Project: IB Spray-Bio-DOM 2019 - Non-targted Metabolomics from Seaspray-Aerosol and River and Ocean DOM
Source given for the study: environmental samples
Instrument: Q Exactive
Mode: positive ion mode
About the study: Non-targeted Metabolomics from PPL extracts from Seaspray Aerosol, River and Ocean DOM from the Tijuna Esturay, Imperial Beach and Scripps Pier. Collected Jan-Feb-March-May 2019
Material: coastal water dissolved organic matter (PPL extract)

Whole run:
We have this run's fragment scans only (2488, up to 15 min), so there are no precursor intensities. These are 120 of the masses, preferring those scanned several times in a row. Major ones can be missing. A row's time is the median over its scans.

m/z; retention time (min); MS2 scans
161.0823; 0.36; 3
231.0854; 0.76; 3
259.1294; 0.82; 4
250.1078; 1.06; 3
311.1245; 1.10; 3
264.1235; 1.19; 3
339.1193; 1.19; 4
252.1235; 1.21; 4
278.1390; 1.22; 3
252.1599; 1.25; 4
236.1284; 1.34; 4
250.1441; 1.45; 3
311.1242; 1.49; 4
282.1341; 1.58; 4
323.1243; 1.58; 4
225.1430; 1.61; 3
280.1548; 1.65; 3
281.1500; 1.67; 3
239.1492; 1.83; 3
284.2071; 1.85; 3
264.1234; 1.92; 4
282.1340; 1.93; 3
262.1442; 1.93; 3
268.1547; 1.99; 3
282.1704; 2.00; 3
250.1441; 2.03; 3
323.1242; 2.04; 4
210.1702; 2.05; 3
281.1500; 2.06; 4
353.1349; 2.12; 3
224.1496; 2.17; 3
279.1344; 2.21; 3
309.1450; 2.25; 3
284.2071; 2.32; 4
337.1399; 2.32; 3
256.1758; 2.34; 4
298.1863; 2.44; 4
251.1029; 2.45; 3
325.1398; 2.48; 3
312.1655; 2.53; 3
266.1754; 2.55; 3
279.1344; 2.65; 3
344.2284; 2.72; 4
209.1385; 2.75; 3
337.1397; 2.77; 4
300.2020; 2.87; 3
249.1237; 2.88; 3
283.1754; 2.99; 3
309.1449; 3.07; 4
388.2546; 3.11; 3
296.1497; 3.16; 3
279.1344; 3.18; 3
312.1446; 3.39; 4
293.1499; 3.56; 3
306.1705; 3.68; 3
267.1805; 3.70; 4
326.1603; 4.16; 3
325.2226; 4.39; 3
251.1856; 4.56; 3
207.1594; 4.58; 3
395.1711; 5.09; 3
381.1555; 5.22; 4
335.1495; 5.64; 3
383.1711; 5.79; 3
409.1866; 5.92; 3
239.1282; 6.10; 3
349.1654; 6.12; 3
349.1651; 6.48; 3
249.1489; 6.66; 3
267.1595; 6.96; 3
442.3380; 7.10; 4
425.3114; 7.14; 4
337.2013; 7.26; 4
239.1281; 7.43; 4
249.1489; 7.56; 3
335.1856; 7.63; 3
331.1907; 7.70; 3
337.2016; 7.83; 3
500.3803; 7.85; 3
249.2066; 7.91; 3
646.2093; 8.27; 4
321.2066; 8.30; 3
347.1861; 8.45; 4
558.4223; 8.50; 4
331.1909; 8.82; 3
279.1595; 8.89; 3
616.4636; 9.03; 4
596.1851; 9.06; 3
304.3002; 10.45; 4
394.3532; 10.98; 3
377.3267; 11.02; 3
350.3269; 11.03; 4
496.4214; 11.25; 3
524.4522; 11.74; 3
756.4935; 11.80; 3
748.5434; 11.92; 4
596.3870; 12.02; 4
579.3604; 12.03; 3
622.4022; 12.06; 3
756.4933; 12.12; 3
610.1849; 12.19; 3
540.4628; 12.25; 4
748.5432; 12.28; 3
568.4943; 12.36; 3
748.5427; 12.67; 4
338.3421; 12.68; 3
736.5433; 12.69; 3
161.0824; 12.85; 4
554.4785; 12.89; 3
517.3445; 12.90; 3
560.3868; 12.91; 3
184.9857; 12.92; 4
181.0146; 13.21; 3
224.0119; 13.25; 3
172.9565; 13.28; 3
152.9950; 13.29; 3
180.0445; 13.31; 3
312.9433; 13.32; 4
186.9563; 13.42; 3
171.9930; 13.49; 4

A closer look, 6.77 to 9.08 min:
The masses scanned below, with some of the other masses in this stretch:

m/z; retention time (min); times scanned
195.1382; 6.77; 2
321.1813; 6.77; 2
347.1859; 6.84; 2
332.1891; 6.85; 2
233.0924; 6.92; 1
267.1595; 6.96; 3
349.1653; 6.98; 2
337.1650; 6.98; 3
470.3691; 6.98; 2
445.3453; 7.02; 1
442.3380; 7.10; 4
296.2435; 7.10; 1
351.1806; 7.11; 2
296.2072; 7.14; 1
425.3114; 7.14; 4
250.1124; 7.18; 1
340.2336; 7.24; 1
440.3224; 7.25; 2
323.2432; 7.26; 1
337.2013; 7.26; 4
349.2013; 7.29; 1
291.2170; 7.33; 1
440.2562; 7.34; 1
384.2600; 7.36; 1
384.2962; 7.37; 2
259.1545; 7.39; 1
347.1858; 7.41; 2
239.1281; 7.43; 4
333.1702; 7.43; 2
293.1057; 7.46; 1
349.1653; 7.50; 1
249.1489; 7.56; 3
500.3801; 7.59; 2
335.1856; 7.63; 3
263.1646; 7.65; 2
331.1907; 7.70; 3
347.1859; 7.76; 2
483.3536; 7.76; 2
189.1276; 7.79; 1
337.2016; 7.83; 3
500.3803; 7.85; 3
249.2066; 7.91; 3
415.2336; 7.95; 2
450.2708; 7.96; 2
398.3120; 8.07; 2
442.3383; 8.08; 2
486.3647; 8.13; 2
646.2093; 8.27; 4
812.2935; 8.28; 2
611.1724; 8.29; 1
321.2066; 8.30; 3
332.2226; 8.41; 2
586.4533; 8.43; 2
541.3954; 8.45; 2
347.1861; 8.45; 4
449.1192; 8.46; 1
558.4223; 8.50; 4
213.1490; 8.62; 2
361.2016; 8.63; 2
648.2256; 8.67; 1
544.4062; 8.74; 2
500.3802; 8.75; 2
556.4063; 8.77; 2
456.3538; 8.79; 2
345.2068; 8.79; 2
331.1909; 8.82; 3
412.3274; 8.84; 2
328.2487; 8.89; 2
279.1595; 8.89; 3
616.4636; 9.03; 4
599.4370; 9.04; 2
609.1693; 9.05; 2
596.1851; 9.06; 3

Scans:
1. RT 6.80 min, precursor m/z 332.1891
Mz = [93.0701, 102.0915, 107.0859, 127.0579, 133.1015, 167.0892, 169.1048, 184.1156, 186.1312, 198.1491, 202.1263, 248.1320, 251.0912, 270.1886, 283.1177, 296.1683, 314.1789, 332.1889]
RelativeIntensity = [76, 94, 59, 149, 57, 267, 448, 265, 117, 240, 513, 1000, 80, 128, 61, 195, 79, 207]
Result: Ion C16H30NO4S+, likely [M+H]+ of C16H29NO4S; structure open. (p = 0.90).
Peak assignments:
- 332.1889: C16H30NO4S+ (precursor)
- 314.1789: C16H28NO3S+ (H2O lost)
- 296.1683: C16H26NO2S+ (2 H2O lost)
- 270.1886: C15H28NOS+ (CH2O3 lost)
- 248.1320: C11H22NO3S+ (C5H8O lost)
- 202.1263: C10H20NOS+
- 198.1491: C11H20NO2+
- 186.1312: C10H20NS+
- 184.1156: C10H18NS+
- 169.1048: C10H17S+
- 167.0892: C10H15S+
- 133.1015: C10H13+
- 127.0579: C7H11S+
- 107.0859: C8H11+
- 102.0915: C5H12NO+
- 93.0701: C7H9+

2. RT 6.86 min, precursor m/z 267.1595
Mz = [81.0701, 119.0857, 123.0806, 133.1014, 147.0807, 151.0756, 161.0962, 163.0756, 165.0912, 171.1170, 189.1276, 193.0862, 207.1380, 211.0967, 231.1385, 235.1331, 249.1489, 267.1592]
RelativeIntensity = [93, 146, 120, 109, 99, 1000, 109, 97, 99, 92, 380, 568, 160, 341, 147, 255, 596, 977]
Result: Ion C15H23O4+, likely [M+H]+ of C15H22O4; structure open. (p = 0.79).
Peak assignments:
- 267.1592: C15H23O4+ (precursor)
- 249.1489: C15H21O3+ (H2O lost)
- 235.1331: C14H19O3+ (CH4O lost)
- 231.1385: C15H19O2+ (2 H2O lost)
- 211.0967: C11H15O4+ (C4H8 lost)
- 207.1380: C13H19O2+ (C2H4O2 lost)
- 193.0862: C11H13O3+ (C4H10O lost)
- 189.1276: C13H17O+ (C2H6O3 lost)
- 171.1170: C13H15+
- 165.0912: C10H13O2+
- 163.0756: C10H11O2+
- 161.0962: C11H13O+
- 151.0756: C9H11O2+
- 147.0807: C10H11O+
- 133.1014: C10H13+
- 123.0806: C8H11O+
- 119.0857: C9H11+
- 81.0701: C6H9+

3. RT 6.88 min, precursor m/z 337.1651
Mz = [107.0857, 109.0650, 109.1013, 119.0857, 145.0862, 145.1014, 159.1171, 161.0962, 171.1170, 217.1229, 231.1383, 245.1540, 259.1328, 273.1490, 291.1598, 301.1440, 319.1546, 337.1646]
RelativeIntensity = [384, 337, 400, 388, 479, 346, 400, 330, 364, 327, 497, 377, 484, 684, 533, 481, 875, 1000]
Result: Ion C18H25O6+, likely [M+H]+ of C18H24O6; structure open. (p = 0.95).
Peak assignments:
- 337.1646: C18H25O6+ (precursor)
- 319.1546: C18H23O5+ (H2O lost)
- 301.1440: C18H21O4+ (2 H2O lost)
- 291.1598: C17H23O4+ (CH2O2 lost)
- 273.1490: C17H21O3+ (CH2O2 + H2O lost)
- 259.1328: C16H19O3+ (C2H6O3 lost)
- 245.1540: C16H21O2+ (C2H4O4 lost)
- 231.1383: C15H19O2+
- 217.1229: C14H17O2+
- 171.1170: C13H15+
- 161.0962: C11H13O+
- 159.1171: C12H15+
- 145.1014: C11H13+
- 145.0862: C7H13O3+
- 119.0857: C9H11+
- 109.1013: C8H13+
- 109.0650: C7H9O+
- 107.0857: C8H11+

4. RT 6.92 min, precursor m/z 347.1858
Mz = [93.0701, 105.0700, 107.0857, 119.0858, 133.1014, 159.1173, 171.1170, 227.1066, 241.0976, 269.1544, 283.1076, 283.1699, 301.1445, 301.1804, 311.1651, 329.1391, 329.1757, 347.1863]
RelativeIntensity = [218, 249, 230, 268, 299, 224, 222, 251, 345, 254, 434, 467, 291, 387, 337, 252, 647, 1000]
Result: Ion formula C20H27O5+; adduct and structure open. (p = 1.00).
Peak assignments:
- 347.1863: C20H27O5+ (precursor)
- 329.1757: C20H25O4+ (H2O lost)
- 311.1651: C20H23O3+ (2 H2O lost)
- 301.1804: C19H25O3+ (CH2O2 lost)
- 301.1445: C18H21O4+ (C2H6O lost)
- 283.1699: C19H23O2+ (CH2O2 + H2O lost)
- 269.1544: C18H21O2+ (C2H6O3 lost)
- 227.1066: C15H15O2+
- 171.1170: C13H15+
- 159.1173: C12H15+
- 133.1014: C10H13+
- 119.0858: C9H11+
- 107.0857: C8H11+
- 105.0700: C8H9+
- 93.0701: C7H9+

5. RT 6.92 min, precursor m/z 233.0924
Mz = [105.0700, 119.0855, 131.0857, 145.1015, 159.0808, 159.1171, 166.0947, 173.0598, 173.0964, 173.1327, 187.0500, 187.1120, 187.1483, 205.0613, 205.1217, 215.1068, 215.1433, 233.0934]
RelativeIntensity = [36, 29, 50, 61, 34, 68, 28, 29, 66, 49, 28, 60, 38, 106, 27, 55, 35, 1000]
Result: Best ion formula, uncertain: C12H13N2O3+. (p = 0.66).
Structure candidates for C12H12N2O3 [M+H]+, most likely first:
- nalidixic acid, CCn1cc(C(=O)O)c(=O)c2ccc(C)nc21 24%
- not listed 76%
Peak assignments:
- 233.0934: C12H13N2O3+ (precursor)
- 205.0613: C10H9N2O3+ (C2H4 lost)
- 187.0500: C10H7N2O2+ (C2H6O lost)
- 173.0598: C11H9O2+ (CH4N2O lost)
- 159.0808: C11H11O+ (CH2N2O2 lost)
- 145.1015: C11H13+ (CN2O3 lost)
- 131.0857: C10H11+
- 119.0855: C9H11+
- 105.0700: C8H9+

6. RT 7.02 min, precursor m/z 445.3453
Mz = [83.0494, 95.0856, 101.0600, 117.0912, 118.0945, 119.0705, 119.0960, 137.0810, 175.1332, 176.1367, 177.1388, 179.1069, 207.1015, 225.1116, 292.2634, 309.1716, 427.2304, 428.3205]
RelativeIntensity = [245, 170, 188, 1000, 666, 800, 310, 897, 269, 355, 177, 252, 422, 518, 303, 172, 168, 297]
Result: Low-mass fragments fit 137.0810 C5H13O4+, 119.0705 C5H11O3+, 117.0912 C6H13O2+, 101.0600 C5H9O2+, 95.0856 C7H11+, 83.0494 C5H7O+.

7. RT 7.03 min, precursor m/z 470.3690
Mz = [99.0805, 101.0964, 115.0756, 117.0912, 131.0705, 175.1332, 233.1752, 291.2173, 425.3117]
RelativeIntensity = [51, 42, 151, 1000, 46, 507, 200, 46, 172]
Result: Ion C23H52NO8+, likely [M+NH4]+ of C23H48O8; structure open. This scan alone may not settle the call. (p = 0.81).
Structure candidates for C23H48O8 [M+NH4]+, most likely first:
- CCOC(C)COC(C)COC(C)COC(C)COC(C)COC(C)COC(C)CO 17%
- CCOCC(C)OCC(C)OCC(C)OCC(C)OCC(C)OCC(C)OCC(C)O 16%
- not listed 67%
Peak assignments:
- 425.3117: C21H45O8+ (C2H7N lost)
- 233.1752: C12H25O4+
- 175.1332: C9H19O3+
- 131.0705: C6H11O3+
- 117.0912: C6H13O2+
- 115.0756: C6H11O2+
- 101.0964: C6H13O+
- 99.0805: C6H11O+

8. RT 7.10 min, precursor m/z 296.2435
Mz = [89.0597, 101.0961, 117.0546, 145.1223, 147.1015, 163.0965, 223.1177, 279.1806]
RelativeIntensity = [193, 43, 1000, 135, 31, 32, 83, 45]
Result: Ion C14H34NO5+, likely [M+NH4]+ of C14H30O5; structure open. (p = 0.87).
Peak assignments:
- 145.1223: C8H17O2+
- 117.0546: C5H9O3+
- 101.0961: C6H13O+
- 89.0597: C4H9O2+

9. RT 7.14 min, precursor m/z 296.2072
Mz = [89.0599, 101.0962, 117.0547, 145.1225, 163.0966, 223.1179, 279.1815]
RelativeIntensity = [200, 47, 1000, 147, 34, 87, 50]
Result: [M+NH4]+ of C13H26O6; best candidate, uncertain: methyl 2-[2-[2-(2-butoxyethoxy)ethoxy]ethoxy]acetate, CCCCOCCOCCOCCOCC(=O)OC. (p = 0.66).
Structure candidates for C13H26O6 [M+NH4]+, most likely first:
- methyl 2-[2-[2-(2-butoxyethoxy)ethoxy]ethoxy]acetate, CCCCOCCOCCOCCOCC(=O)OC 66%
- not listed 34%
Peak assignments:
- 279.1815: C13H27O6+ (NH3 lost)
- 223.1179: C9H19O6+ (C4H11N lost)
- 145.1225: C8H17O2+
- 117.0547: C5H9O3+
- 101.0962: C6H13O+
- 89.0599: C4H9O2+

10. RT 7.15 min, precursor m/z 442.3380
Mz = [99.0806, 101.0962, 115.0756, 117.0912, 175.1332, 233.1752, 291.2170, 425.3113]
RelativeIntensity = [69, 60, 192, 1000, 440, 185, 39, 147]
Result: [M+NH4]+ of C21H44O8; best candidate, uncertain: PPG (7), CC(O)COC(C)COC(C)COC(C)COC(C)COC(C)COC(C)CO. (p = 0.67). Class: Organooxygen compounds.
Structure candidates for C21H44O8 [M+NH4]+, most likely first:
- PPG (7), CC(O)COC(C)COC(C)COC(C)COC(C)COC(C)COC(C)CO 67%
- CC(O)COCC(C)OCC(C)OCC(C)OCC(C)OCC(C)OCC(C)O 4%
- not listed 29%
Peak assignments:
- 425.3113: C21H45O8+ (NH3 lost)
- 233.1752: C12H25O4+
- 175.1332: C9H19O3+
- 117.0912: C6H13O2+
- 115.0756: C6H11O2+
- 101.0962: C6H13O+
- 99.0806: C6H11O+

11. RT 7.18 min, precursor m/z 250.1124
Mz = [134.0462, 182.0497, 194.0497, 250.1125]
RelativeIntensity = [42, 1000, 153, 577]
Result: [M+H]+ of C11H15N5S; best candidate, uncertain: N-(3-methylbut-2-enyl)-2-methylsulfanyl-7H-purin-6-amine, CSc1nc(NCC=C(C)C)c2[nH]cnc2n1. (p = 0.61).
Structure candidates for C11H15N5S [M+H]+, most likely first:
- N-(3-methylbut-2-enyl)-2-methylsulfanyl-7H-purin-6-amine, CSc1nc(NCC=C(C)C)c2[nH]cnc2n1 61%
- not listed 39%
Peak assignments:
- 250.1125: C11H16N5S+ (precursor)
- 194.0497: C7H8N5S+ (C4H8 lost)
- 182.0497: C6H8N5S+ (C5H8 lost)
- 134.0462: C5H4N5+

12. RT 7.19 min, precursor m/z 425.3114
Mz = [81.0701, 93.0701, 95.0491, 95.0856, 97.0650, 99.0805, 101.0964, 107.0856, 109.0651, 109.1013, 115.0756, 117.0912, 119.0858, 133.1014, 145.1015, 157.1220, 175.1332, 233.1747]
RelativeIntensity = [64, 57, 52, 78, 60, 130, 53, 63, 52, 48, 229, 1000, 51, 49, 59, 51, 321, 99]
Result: Appears at about the same time as scan 10, and the two masses fit one molecule, C21H44O8, as [M+NH4]+ there and [M+H]+ here. [M+H]+ of C21H44O8; probably PPG (7), CC(O)COC(C)COC(C)COC(C)COC(C)COC(C)COC(C)CO or a near isomer. (p = 0.81).
Structure candidates for C21H44O8 [M+H]+, most likely first:
- PPG (7), CC(O)COC(C)COC(C)COC(C)COC(C)COC(C)COC(C)CO 30%
- CC(O)COCC(C)OCC(C)OCC(C)OCC(C)OCC(C)OCC(C)O 5%
- OCCCOCCCOCCCOCCCOCCCOCCCOCCCO 4%
- not listed 61%
Peak assignments:
- 233.1747: C12H25O4+
- 175.1332: C9H19O3+
- 157.1220: C9H17O2+
- 145.1015: C11H13+
- 133.1014: C10H13+
- 119.0858: C9H11+
- 117.0912: C6H13O2+
- 115.0756: C6H11O2+
- 109.1013: C8H13+
- 109.0651: C7H9O+
- 107.0856: C8H11+
- 101.0964: C6H13O+
- 99.0805: C6H11O+
- 97.0650: C6H9O+
- 95.0856: C7H11+
- 95.0491: C6H7O+
- 93.0701: C7H9+
- 81.0701: C6H9+

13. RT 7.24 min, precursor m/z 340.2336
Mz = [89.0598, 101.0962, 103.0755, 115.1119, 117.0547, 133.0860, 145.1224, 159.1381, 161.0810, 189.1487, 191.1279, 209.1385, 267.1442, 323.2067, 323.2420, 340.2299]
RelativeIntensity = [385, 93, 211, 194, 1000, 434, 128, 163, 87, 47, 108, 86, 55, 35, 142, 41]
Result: [M+NH4]+ of C15H30O7, probably CCCCOCCOCCOCCOCCOCC(=O)OC. (p = 0.71).
Structure candidates for C15H30O7 [M+NH4]+, most likely first:
- CCCCOCCOCCOCCOCCOCC(=O)OC 71%
- not listed 29%
Peak assignments:
- 340.2299: C15H34NO7+ (precursor)
- 267.1442: C11H23O7+ (piece *OCCOCCOCCOCCOCC(=O)OC)
- 209.1385: C9H21O5+
- 191.1279: C9H19O4+
- 189.1487: C10H21O3+ (piece *CCOCCOCCOCCCC)
- 161.0810: C7H13O4+ (piece *CCOCCOCC(=O)OC)
- 159.1381: C9H19O2+
- 145.1224: C8H17O2+ (piece *CCOCCOCCCC)
- 133.0860: C6H13O3+
- 117.0547: C5H9O3+ (piece *CCOCC(=O)OC)
- 115.1119: C7H15O+
- 103.0755: C5H11O2+
- 101.0962: C6H13O+ (piece *CCOCCCC)
- 89.0598: C4H9O2+

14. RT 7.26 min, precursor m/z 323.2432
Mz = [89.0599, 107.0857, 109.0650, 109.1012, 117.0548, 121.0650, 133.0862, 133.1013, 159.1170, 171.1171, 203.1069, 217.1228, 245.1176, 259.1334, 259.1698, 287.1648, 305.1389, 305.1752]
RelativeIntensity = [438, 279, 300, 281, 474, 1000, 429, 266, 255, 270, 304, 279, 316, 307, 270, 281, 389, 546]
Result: Best ion formula, uncertain: C16H35O6+. (p = 0.56).
Peak assignments:
- 171.1171: C13H15+
- 159.1170: C12H15+
- 133.1013: C10H13+
- 133.0862: C6H13O3+
- 121.0650: C8H9O+
- 117.0548: C5H9O3+
- 109.1012: C8H13+
- 109.0650: C7H9O+
- 107.0857: C8H11+
- 89.0599: C4H9O2+

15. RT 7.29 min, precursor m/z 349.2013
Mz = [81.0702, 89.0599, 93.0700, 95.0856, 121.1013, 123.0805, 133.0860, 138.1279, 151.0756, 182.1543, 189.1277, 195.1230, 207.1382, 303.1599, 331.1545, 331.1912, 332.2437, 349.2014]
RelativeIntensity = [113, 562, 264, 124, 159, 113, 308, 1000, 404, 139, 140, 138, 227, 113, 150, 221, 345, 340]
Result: Ion C20H29O5+, likely [M+H]+ of C20H28O5; structure open. (p = 0.97).
Peak assignments:
- 349.2014: C20H29O5+ (precursor)
- 331.1912: C20H27O4+ (H2O lost)
- 303.1599: C18H23O4+ (C2H6O lost)
- 207.1382: C13H19O2+
- 195.1230: C8H19O5+
- 189.1277: C13H17O+
- 151.0756: C9H11O2+
- 123.0805: C8H11O+
- 121.1013: C9H13+
- 95.0856: C7H11+
- 93.0700: C7H9+
- 81.0702: C6H9+

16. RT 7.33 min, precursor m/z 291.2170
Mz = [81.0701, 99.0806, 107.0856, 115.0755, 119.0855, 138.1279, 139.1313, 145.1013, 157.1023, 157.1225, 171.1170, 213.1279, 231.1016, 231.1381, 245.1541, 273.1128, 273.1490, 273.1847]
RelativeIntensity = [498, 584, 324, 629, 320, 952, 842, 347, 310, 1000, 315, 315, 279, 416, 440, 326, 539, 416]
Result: Ion C15H31O5+, likely [M+H]+ of C15H30O5; structure open. This scan alone may not settle the call. (p = 0.79).
Peak assignments:
- 157.1225: C9H17O2+
- 157.1023: C12H13+
- 145.1013: C11H13+
- 119.0855: C9H11+
- 115.0755: C6H11O2+
- 107.0856: C8H11+
- 99.0806: C6H11O+
- 81.0701: C6H9+

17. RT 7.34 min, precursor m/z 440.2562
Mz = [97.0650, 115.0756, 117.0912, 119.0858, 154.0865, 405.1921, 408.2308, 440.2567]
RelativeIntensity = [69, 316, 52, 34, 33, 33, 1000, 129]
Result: Losses from the precursor: CH4O to 408.2308. Candidate ion formulas, none certain: C23H39NO5P+, score 0.57. The first would be C23H38NO5P as [M+H]+. If C23H39NO5P+: fragments: 408.2308 C22H35NO4P+, 117.0912 C6H13O2+, 115.0756 C6H11O2+, 97.0650 C6H9O+.

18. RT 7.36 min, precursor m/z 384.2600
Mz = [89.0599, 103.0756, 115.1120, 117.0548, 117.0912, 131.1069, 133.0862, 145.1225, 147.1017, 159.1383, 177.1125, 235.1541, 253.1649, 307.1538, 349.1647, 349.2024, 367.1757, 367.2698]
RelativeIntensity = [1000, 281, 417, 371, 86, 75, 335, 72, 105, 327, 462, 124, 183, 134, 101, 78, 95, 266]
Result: Ion C17H38NO8+, likely [M+NH4]+ of C17H34O8; structure open. This scan alone may not settle the call. (p = 0.91).
Structure candidates for C17H34O8 [M+NH4]+, most likely first:
- CCCCOCCOCCOCCOCCOCCOCC(=O)OC 47%
- not listed 53%
Peak assignments:
- 253.1649: C11H25O6+
- 235.1541: C11H23O5+
- 177.1125: C8H17O4+
- 159.1383: C9H19O2+
- 147.1017: C7H15O3+
- 145.1225: C8H17O2+
- 133.0862: C6H13O3+
- 131.1069: C7H15O2+
- 117.0912: C6H13O2+
- 117.0548: C5H9O3+
- 115.1120: C7H15O+
- 103.0756: C5H11O2+
- 89.0599: C4H9O2+

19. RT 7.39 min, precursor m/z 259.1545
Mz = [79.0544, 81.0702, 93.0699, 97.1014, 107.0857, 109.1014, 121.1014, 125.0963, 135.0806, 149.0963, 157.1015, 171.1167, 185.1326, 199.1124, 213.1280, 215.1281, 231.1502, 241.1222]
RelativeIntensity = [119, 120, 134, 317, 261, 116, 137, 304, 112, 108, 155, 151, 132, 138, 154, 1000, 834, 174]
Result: Losses from the precursor: C6H10O5 to 97.1014. Low-mass fragments fit 125.0963 C8H13O+, 121.1014 C9H13+, 109.1014 C8H13+, 107.0857 C8H11+, 97.1014 C7H13+, 93.0699 C7H9+, 81.0702 C6H9+, 79.0544 C6H7+.

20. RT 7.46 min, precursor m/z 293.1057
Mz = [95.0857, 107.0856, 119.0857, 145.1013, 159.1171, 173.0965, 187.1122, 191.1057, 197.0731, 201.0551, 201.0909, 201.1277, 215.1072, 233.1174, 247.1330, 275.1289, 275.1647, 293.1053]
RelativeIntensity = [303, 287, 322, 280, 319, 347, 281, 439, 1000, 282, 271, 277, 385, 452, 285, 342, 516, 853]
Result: Climbazole, CC(C)(C)C(=O)C(Oc1ccc(Cl)cc1)n1ccnc1 or a close isomer (C15H17ClN2O2, [M+H]+). This scan alone may not settle the call. (p = 0.91).
Structure candidates for C15H17ClN2O2 [M+H]+, most likely first:
- Climbazole, CC(C)(C)C(=O)C(Oc1ccc(Cl)cc1)n1ccnc1 45%
- not listed 55%
Peak assignments:
- 293.1053: C15H18ClN2O2+ (precursor)
- 215.1072: C14H15O2+ (CH3ClN2 lost)
- 201.1277: C14H17O+ (CHClN2O lost)
- 201.0909: C13H13O2+ (C2H5ClN2 lost)
- 201.0551: C9H12ClNO2+•
- 197.0731: C11H14ClO+ (C4H4N2O lost)
- 187.1122: C13H15O+
- 173.0965: C12H13O+
- 159.1171: C12H15+
- 145.1013: C11H13+
- 119.0857: C9H11+
- 107.0856: C8H11+
- 95.0857: C7H11+

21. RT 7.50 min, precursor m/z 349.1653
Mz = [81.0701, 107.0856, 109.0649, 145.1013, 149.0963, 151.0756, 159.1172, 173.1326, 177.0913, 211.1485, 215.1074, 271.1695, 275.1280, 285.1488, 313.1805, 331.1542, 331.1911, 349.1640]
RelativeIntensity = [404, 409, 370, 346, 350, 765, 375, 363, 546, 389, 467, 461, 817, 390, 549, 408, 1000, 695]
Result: Ion C19H25O6+, likely [M+H]+ of C19H24O6; structure open. This scan alone may not settle the call. (p = 0.78).
Peak assignments:
- 349.1640: C19H25O6+ (precursor)
- 331.1542: C19H23O5+ (H2O lost)
- 285.1488: C18H21O3+ (CH2O2 + H2O lost)
- 275.1280: C16H19O4+ (C3H6O2 lost)
- 271.1695: C18H23O2+ (CH2O4 lost)
- 215.1074: C14H15O2+
- 211.1485: C16H19+
- 177.0913: C11H13O2+
- 173.1326: C13H17+
- 159.1172: C12H15+
- 151.0756: C9H11O2+
- 149.0963: C10H13O+
- 145.1013: C11H13+
- 109.0649: C7H9O+
- 107.0856: C8H11+
- 81.0701: C6H9+

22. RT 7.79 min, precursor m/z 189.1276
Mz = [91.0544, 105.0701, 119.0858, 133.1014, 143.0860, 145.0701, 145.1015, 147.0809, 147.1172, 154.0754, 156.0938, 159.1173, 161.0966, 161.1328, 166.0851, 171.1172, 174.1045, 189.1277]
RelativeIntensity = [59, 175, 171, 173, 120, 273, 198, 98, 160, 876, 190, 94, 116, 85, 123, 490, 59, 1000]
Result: Ion formula C13H17O+; adduct and structure open. (p = 1.00).
Peak assignments:
- 189.1277: C13H17O+ (precursor)
- 171.1172: C13H15+ (H2O lost)
- 161.1328: C12H17+ (CO lost)
- 161.0966: C11H13O+ (C2H4 lost)
- 159.1173: C12H15+ (CH2O lost)
- 156.0938: C12H12+•
- 147.1172: C11H15+ (C2H2O lost)
- 147.0809: C10H11O+ (C3H6 lost)
- 145.1015: C11H13+ (C2H4O lost)
- 143.0860: C11H11+ (C2H6O lost)
- 133.1014: C10H13+ (C3H4O lost)
- 119.0858: C9H11+ (C4H6O lost)
- 105.0701: C8H9+ (C5H8O lost)
- 91.0544: C7H7+ (C6H10O lost)

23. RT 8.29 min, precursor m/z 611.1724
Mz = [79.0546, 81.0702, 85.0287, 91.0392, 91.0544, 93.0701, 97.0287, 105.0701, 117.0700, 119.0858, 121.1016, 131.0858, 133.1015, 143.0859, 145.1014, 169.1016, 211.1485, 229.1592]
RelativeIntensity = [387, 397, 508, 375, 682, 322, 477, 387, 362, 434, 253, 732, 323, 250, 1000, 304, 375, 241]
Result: Low-mass fragments fit 169.1016 C13H13+, 145.1014 C11H13+, 143.0859 C11H11+, 133.1015 C10H13+, 131.0858 C10H11+, 121.1016 C9H13+, 119.0858 C9H11+, 117.0700 C9H9+, 105.0701 C8H9+, 97.0287 C5H5O2+, 93.0701 C7H9+, 91.0544 C7H7+, 91.0392 C3H7O3+, 85.0287 C4H5O2+, 81.0702 C6H9+, 79.0546 C6H7+. Candidate ion formulas, none certain: C26H31N2O15+, score 0.46.

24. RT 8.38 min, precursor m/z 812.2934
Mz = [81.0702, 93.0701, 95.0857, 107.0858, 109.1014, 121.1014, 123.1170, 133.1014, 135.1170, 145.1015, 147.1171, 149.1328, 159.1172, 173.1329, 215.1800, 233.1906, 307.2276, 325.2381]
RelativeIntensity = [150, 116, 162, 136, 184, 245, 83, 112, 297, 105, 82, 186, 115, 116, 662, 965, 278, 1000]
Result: Low-mass fragments fit 173.1329 C13H17+, 159.1172 C12H15+, 149.1328 C11H17+, 147.1171 C11H15+, 145.1015 C11H13+, 135.1170 C10H15+, 133.1014 C10H13+, 123.1170 C9H15+, 121.1014 C9H13+, 109.1014 C8H13+, 107.0858 C8H11+, 95.0857 C7H11+, 93.0701 C7H9+, 81.0702 C6H9+.

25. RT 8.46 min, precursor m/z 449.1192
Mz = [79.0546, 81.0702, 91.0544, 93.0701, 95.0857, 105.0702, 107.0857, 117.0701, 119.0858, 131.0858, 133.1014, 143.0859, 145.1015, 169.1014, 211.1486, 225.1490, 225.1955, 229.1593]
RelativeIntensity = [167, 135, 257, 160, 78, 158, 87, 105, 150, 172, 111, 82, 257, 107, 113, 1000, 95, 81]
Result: Low-mass fragments fit 169.1014 C13H13+, 145.1015 C11H13+, 143.0859 C11H11+, 133.1014 C10H13+, 131.0858 C10H11+, 119.0858 C9H11+, 117.0701 C9H9+, 107.0857 C8H11+, 105.0702 C8H9+, 95.0857 C7H11+, 93.0701 C7H9+, 91.0544 C7H7+, 81.0702 C6H9+, 79.0546 C6H7+. Candidate ion formulas, none certain: C16H27NaO11P+, score 0.15.

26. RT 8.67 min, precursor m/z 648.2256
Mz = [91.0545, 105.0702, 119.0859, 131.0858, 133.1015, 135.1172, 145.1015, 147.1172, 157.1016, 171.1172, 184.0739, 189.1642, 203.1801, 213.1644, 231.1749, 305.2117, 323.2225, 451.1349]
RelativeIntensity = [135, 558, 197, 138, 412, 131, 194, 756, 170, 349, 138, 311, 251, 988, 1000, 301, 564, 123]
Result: Low-mass fragments fit 171.1172 C13H15+, 157.1016 C12H13+, 147.1172 C11H15+, 145.1015 C11H13+, 135.1172 C10H15+, 133.1015 C10H13+, 131.0858 C10H11+, 119.0859 C9H11+, 105.0702 C8H9+, 91.0545 C7H7+. Candidate ion formulas, none certain: C26H38N3O16+, score 0.24.

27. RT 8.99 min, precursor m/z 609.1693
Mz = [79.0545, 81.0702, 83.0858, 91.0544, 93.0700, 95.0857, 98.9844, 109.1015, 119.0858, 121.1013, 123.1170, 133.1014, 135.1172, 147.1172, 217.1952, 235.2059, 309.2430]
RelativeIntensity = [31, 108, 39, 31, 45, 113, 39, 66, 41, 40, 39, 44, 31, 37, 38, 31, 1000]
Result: Low-mass fragments fit 109.1015 C8H13+, 95.0857 C7H11+, 81.0702 C6H9+.

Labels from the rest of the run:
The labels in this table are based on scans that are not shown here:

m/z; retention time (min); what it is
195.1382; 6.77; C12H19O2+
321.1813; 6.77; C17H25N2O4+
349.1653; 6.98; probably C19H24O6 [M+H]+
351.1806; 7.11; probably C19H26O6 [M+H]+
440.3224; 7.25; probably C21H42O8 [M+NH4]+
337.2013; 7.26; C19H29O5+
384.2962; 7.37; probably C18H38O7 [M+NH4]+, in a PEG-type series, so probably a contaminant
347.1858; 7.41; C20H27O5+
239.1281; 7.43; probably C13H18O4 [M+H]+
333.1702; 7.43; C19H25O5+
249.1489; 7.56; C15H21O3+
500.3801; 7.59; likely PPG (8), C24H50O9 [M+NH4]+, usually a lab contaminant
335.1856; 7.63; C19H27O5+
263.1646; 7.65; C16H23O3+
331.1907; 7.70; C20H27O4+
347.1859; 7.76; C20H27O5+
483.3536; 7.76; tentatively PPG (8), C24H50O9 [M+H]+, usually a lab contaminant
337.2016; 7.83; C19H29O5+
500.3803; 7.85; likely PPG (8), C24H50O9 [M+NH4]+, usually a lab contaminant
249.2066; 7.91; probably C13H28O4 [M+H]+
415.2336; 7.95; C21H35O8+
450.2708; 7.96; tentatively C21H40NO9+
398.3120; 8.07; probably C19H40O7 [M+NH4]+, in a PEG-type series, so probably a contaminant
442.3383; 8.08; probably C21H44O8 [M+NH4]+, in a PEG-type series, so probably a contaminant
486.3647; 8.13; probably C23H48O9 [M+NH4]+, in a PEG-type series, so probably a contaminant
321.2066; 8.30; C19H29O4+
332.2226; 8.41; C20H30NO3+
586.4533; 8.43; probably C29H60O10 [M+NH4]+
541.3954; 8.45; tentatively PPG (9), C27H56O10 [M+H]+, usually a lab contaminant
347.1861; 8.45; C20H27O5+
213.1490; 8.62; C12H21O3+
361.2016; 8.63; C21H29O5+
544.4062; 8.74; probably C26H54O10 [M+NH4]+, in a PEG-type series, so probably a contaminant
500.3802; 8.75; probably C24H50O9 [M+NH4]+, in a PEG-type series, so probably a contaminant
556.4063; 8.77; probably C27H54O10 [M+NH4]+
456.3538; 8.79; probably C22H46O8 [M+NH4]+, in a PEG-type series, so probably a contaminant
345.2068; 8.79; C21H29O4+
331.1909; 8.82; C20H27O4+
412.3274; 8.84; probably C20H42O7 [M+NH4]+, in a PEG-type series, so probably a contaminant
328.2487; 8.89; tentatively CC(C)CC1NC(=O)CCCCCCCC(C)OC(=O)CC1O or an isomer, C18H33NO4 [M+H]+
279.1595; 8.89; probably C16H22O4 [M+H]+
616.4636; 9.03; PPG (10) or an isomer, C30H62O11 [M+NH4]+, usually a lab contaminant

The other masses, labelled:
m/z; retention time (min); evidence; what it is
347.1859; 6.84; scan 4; C20H27O5+
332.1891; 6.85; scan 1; probably C16H29NO4S [M+H]+
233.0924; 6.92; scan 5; tentatively C12H13N2O3+
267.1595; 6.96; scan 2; probably C15H22O4 [M+H]+
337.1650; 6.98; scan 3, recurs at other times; probably C18H24O6 [M+H]+ (perhaps background, or a peak's tail)
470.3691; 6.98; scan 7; probably C23H48O8 [M+NH4]+
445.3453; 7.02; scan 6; unknown
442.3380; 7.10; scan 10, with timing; probably [M+NH4]+ of the molecule that gives 425.3114 (likely PPG (7) or an isomer), usually a lab contaminant
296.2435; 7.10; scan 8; probably C14H30O5 [M+NH4]+, in a PEG-type series, so probably a contaminant
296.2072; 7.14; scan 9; tentatively methyl 2-[2-[2-(2-butoxyethoxy)ethoxy]ethoxy]acetate, C13H26O6 [M+NH4]+, usually a lab contaminant
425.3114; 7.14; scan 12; likely PPG (7) or an isomer, C21H44O8 [M+H]+, usually a lab contaminant
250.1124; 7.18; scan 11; tentatively N-(3-methylbut-2-enyl)-2-methylsulfanyl-7H-purin-6-amine, C11H15N5S [M+H]+
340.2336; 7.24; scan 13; likely CCCCOCCOCCOCCOCCOCC(=O)OC, C15H30O7 [M+NH4]+, usually a lab contaminant
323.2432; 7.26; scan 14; tentatively C16H35O6+
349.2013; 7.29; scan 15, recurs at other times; probably C20H28O5 [M+H]+ (perhaps background, or a peak's tail)
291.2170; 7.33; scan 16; probably C15H30O5 [M+H]+
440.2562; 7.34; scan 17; unknown
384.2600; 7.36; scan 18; probably C17H34O8 [M+NH4]+
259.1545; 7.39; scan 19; unknown
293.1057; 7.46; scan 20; likely Climbazole or an isomer, C15H17ClN2O2 [M+H]+
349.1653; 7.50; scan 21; probably C19H24O6 [M+H]+
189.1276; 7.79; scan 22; C13H17O+
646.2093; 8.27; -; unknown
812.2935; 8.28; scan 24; unknown
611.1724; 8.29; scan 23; unknown
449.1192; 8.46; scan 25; unknown
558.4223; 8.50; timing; probably [M+NH4]+ of the molecule that gives 541.3954 (tentatively PPG (9)), usually a lab contaminant
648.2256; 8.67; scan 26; unknown
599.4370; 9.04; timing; probably [M+H]+ of the molecule that gives 616.4636 (PPG (10) or an isomer), usually a lab contaminant
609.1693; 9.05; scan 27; unknown
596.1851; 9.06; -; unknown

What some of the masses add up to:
- At 7.14 min, 2 masses probably come from one molecule, likely PPG (7) or an isomer (C21H44O8), usually a lab contaminant: 425.3114 [M+H]+ and 442.3380 [M+NH4]+.
- At 8.45 min, 2 masses probably come from one molecule, tentatively PPG (9) (C27H56O10), usually a lab contaminant: 541.3954 [M+H]+ and 558.4223 [M+NH4]+.
- At 9.03 min, 2 masses probably come from one molecule, PPG (10) or an isomer (C30H62O11), usually a lab contaminant: 616.4636 [M+NH4]+ and 599.4370 [M+H]+.